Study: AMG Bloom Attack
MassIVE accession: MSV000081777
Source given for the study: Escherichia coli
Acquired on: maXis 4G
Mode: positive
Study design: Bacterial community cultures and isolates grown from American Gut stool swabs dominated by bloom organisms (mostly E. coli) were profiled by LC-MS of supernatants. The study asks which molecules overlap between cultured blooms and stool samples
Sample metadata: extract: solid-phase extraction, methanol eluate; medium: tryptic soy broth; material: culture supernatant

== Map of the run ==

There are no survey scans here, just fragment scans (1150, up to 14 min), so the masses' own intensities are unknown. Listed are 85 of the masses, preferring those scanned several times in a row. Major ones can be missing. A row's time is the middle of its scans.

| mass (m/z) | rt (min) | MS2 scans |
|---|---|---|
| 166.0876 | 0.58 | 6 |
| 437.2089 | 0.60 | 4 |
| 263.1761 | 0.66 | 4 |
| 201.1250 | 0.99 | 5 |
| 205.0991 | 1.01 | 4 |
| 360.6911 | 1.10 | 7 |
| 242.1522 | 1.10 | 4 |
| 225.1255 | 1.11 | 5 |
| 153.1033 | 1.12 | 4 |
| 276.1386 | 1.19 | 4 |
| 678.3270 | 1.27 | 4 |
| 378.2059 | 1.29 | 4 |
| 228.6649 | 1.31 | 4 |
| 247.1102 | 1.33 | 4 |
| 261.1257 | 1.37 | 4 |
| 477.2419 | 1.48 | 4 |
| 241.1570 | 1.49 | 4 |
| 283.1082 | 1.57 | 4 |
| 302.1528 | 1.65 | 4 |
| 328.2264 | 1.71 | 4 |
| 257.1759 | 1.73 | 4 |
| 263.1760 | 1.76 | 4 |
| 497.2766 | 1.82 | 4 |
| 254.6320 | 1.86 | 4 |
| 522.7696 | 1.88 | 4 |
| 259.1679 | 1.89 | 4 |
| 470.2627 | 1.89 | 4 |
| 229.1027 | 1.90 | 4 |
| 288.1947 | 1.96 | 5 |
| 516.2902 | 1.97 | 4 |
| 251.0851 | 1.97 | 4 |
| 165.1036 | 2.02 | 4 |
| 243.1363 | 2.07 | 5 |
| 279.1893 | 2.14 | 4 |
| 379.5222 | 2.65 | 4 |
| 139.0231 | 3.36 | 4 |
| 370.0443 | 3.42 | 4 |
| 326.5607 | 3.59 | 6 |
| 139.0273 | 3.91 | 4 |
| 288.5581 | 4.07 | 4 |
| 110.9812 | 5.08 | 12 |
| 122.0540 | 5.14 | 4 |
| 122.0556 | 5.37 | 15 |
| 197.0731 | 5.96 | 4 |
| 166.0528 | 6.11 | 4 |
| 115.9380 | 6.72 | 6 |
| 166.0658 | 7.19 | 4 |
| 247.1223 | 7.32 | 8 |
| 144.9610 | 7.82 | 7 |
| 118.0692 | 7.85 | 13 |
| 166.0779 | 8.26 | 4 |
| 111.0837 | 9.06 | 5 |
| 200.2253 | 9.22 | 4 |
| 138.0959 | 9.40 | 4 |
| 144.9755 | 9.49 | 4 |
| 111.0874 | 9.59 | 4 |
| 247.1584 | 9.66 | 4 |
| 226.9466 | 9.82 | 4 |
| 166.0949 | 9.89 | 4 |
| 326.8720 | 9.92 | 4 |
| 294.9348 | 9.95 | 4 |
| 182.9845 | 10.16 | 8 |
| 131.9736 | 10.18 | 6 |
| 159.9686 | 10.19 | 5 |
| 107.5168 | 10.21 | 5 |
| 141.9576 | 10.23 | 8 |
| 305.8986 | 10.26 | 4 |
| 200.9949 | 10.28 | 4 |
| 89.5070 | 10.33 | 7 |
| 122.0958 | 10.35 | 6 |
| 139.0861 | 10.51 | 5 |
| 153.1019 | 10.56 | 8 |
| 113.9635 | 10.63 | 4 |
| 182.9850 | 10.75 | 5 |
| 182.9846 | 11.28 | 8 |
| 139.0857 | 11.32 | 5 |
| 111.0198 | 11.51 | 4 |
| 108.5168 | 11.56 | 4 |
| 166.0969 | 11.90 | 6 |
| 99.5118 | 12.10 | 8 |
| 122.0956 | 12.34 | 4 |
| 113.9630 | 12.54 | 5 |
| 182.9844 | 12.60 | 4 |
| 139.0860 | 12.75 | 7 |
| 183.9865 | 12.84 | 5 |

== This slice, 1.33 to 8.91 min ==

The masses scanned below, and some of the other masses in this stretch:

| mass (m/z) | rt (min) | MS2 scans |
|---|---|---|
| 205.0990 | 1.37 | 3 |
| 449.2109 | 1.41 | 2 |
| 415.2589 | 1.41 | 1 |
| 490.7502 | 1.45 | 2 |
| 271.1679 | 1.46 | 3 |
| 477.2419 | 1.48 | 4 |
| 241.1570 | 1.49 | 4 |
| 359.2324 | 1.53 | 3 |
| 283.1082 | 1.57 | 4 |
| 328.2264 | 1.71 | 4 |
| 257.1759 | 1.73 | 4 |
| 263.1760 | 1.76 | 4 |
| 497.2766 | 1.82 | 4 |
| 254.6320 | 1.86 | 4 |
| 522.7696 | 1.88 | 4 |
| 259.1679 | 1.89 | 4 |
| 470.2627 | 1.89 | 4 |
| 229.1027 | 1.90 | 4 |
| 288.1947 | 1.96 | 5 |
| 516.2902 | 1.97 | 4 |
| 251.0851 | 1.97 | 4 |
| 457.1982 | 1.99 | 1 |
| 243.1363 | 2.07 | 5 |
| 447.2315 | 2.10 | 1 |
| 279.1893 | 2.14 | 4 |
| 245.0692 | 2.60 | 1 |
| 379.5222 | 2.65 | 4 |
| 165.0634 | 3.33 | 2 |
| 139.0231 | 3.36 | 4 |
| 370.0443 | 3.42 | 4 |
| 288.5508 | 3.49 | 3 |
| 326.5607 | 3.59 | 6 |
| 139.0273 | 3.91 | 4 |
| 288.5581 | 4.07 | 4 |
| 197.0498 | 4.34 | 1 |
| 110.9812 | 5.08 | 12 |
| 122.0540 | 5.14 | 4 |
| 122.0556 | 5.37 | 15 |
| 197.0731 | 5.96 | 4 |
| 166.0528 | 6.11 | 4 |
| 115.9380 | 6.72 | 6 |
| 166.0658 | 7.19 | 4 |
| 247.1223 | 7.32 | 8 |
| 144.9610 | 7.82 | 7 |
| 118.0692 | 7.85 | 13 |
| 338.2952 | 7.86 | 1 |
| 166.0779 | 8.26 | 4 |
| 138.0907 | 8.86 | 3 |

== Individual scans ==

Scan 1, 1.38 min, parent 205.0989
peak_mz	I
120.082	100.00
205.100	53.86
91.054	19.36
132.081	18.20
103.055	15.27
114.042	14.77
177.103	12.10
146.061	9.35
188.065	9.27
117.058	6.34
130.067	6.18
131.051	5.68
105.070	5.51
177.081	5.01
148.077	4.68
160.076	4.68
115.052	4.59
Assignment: Precursor loses CO to 177.103. Fragments with one fitting formula: 103.055 C8H7+. Candidate ion formulas, none certain: C11H13N2O2+ 0.29. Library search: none. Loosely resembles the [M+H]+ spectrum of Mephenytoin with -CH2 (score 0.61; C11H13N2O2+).

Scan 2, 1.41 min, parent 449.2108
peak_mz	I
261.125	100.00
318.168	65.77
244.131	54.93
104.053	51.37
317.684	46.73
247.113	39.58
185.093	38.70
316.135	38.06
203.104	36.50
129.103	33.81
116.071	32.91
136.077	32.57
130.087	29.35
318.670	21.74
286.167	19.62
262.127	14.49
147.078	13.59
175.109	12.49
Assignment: Ion C18H33N4O7S+, likely [M+H]+ of C18H32N4O7S; structure open. A better scan would help confirm this.
Candidates for C18H32N4O7S [M+H]+, with the chance of each:
- CSCCC(NC(=O)C(NC(=O)C(N)C(C)O)C(C)O)C(=O)N1CCCC1C(=O)O (0.38)
- none of these (0.62)
Fragment ions:
- m/z 261.125 C11H21N2O3S+
- m/z 247.113 C15H19OS+
- m/z 203.104 C8H15N2O4+
- m/z 185.093 C8H13N2O3+
- m/z 175.109 C7H15N2O3+
- m/z 136.077 C8H10NO+
- m/z 130.087 C6H12NO2+
- m/z 129.103 C6H13N2O+
- m/z 116.071 C5H10NO2+
- m/z 104.053 C4H10NS+

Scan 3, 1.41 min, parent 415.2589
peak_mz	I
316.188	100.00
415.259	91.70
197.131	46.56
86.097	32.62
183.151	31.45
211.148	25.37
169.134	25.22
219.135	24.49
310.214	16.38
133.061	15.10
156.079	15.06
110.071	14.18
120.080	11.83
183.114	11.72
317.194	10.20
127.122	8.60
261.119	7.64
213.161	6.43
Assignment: Fragments with one fitting formula: 127.122 C7H15N2+, 86.097 C5H12N+. Commonly read as 86.097 (leucine or isoleucine immonium), though other structures fit. No formula scored well. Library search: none.

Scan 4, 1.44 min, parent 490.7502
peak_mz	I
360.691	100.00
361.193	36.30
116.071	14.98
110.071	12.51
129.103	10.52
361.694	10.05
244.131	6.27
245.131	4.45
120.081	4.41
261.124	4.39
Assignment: Fragments with one fitting formula: 129.103 C6H13N2O+, 116.071 C5H10NO2+. No formula scored well. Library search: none.

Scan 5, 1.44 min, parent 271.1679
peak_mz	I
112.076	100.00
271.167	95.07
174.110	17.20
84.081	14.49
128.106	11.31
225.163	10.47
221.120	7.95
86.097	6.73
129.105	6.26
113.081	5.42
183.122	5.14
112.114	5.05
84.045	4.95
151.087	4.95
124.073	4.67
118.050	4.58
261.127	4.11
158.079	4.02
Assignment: Ion formula probably C13H23N2O4+. A better scan would help confirm this.
Fragment ions:
- m/z 271.167 precursor
- m/z 174.110 C8H16NO3+ loss of C5H7NO
- m/z 151.087 C8H11N2O+
- m/z 128.106 C7H14NO+
- m/z 118.050 C4H8NO3+
- m/z 112.076 C6H10NO+
- m/z 86.097 C5H12N+
- m/z 84.081 C5H10N+
- m/z 84.045 C4H6NO+

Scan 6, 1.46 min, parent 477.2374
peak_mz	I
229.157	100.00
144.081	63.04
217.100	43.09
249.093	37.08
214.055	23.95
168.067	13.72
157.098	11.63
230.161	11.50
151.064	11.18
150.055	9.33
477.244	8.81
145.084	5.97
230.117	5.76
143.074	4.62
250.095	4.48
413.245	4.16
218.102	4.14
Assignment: Ion C20H37N4O7S+, likely [M+H]+ of C20H36N4O7S; structure open. A better scan would help confirm this.
Candidates for C20H36N4O7S [M+H]+, with the chance of each:
- CCC(C)C(NC(=O)C1CCCN1C(=O)C(CCS(C)=O)NC(=O)C(N)C(C)O)C(=O)O (in silico) (0.07)
- CC(C)CC(NC(=O)C1CCCN1C(=O)C(CCS(C)=O)NC(=O)C(N)C(C)O)C(=O)O (in silico) (0.03)
- none of these (0.90)
Fragment ions:
- m/z 249.093 C14H17O2S+
- m/z 230.117 C14H16NO2+
- m/z 150.055 C8H8NO2+
- m/z 144.081 C10H10N+

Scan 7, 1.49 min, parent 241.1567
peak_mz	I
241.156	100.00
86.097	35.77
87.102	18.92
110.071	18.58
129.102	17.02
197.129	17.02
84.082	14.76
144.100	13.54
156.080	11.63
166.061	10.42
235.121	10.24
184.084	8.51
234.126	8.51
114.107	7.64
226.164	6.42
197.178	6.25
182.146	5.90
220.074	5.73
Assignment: Ion formula probably C12H21N2O3+. A better scan would help confirm this.
Fragment ions:
- m/z 241.156 precursor
- m/z 197.129 C10H17N2O2+ loss of C2H4O
- m/z 156.080 C11H10N+
- m/z 129.102 C6H13N2O+
- m/z 86.097 C5H12N+
- m/z 84.082 C5H10N+

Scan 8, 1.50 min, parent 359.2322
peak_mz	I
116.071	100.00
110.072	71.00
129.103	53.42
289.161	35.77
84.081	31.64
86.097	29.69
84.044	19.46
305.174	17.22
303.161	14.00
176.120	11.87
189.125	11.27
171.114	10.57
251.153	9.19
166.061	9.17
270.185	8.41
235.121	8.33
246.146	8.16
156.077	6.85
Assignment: Fragments with one fitting formula: 116.071 C5H10NO2+, 86.097 C5H12N+, 84.081 C5H10N+, 84.044 C4H6NO+. Commonly read as 86.097 (leucine or isoleucine immonium), 84.081 (lysine or pipecolate immonium), 84.044 (glutamate or glutamine fragment), though other structures fit. Candidate ion formulas, none certain: C21H31N2O3+ 0.32. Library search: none.

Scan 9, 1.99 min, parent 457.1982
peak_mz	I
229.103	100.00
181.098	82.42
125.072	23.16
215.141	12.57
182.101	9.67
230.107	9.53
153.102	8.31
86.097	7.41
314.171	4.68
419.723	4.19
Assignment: Ion formula probably C20H33N4O4S2+.
Fragment ions:
- m/z 215.141 C15H19O+
- m/z 153.102 C8H13N2O+
- m/z 125.072 C6H9N2O+
- m/z 86.097 C5H12N+

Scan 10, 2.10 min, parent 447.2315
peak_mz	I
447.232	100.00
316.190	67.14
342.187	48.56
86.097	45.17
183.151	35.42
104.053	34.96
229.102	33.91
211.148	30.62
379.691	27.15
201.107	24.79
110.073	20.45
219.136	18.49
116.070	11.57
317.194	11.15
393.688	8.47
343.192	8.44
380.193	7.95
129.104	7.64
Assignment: Fragments with one fitting formula: 116.070 C5H10NO2+, 86.097 C5H12N+. Commonly read as 86.097 (leucine or isoleucine immonium), though other structures fit. Candidate ion formulas, none certain: C24H35N2O4S+ 0.28. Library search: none.

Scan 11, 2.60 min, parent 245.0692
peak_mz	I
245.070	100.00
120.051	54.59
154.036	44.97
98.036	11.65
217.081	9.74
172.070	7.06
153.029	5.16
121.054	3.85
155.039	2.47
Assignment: Candidate ion formulas, none certain: C8H13N4O3S+ 0.20. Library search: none.

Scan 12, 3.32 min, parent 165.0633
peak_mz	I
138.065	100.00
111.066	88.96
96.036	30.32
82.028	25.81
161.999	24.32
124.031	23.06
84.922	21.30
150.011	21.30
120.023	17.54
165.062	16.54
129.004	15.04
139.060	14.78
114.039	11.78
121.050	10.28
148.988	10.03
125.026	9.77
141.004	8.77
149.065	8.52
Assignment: No formula scored well. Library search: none.

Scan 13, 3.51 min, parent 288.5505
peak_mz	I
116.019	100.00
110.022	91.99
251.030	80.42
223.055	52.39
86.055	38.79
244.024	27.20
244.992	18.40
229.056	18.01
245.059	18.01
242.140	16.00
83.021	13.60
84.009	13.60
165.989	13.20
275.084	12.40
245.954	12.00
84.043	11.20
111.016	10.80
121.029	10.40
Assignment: Fragments with one fitting formula: 84.009 C3H2NO2+. No formula scored well. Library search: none.

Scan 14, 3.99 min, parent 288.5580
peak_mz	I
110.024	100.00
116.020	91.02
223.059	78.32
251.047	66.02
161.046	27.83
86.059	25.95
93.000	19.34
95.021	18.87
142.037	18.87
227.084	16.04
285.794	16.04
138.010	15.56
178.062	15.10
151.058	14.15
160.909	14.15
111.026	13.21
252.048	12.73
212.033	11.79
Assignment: Fragments with one fitting formula: 86.059 C4H8NO+. No formula scored well. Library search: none.

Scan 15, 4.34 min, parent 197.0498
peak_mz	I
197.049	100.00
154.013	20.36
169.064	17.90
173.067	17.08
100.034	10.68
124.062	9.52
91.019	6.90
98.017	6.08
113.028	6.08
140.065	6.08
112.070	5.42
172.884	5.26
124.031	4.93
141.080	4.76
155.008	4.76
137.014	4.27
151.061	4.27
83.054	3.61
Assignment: No formula scored well. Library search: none.

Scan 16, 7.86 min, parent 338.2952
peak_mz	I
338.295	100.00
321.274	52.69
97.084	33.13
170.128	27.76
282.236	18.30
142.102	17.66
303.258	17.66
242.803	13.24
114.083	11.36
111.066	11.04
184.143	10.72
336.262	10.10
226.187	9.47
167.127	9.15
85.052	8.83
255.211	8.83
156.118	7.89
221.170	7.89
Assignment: Precursor loses H2O + NH3 to 303.258. No formula scored well. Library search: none.

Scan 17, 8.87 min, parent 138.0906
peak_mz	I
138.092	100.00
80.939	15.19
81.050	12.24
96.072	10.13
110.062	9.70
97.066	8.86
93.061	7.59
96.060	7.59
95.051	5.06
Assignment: Ion formula probably C8H12NO+. A better scan would help confirm this.

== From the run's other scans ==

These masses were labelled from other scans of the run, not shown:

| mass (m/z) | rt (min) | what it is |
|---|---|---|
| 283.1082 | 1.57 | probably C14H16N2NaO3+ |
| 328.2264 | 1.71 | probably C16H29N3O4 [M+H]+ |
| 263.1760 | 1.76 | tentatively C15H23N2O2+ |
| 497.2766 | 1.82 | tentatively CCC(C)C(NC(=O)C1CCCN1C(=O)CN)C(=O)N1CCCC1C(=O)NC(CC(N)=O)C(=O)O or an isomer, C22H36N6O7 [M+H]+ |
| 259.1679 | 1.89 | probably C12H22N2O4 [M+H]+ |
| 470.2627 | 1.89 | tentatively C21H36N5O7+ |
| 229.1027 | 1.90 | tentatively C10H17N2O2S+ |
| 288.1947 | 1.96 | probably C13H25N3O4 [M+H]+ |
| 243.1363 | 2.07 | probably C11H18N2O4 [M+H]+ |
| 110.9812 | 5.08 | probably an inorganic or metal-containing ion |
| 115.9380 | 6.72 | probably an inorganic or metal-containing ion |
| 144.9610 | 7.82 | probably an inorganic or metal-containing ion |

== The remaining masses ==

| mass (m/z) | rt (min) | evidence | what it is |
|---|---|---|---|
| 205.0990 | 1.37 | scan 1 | unassigned |
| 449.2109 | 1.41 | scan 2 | probably C18H32N4O7S [M+H]+ |
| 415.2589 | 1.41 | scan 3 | unassigned |
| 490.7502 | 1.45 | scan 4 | unassigned |
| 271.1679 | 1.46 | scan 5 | tentatively C13H23N2O4+ |
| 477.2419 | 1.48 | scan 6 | probably C20H36N4O7S [M+H]+ |
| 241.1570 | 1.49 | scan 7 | tentatively C12H21N2O3+ |
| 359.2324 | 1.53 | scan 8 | unassigned |
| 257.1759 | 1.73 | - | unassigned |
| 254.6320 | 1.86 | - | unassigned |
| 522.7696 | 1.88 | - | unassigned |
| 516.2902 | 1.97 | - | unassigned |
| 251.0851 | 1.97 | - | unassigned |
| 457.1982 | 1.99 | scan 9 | tentatively C20H33N4O4S2+ |
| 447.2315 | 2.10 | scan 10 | unassigned |
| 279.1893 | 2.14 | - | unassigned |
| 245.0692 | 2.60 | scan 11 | unassigned |
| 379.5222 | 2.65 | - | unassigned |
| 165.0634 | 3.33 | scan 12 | unassigned |
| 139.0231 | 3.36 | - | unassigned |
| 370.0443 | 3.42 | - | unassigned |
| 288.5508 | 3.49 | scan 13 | unassigned |
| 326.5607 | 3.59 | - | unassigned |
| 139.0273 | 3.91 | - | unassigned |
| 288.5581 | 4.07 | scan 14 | unassigned |
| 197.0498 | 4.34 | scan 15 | unassigned |
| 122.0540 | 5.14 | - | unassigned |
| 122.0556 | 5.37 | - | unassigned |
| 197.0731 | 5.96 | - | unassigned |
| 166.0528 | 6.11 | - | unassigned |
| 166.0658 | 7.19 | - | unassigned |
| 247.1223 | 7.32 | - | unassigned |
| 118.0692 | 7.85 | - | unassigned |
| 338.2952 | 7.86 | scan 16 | unassigned |
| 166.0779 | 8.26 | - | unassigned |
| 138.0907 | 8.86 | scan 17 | tentatively C8H12NO+ |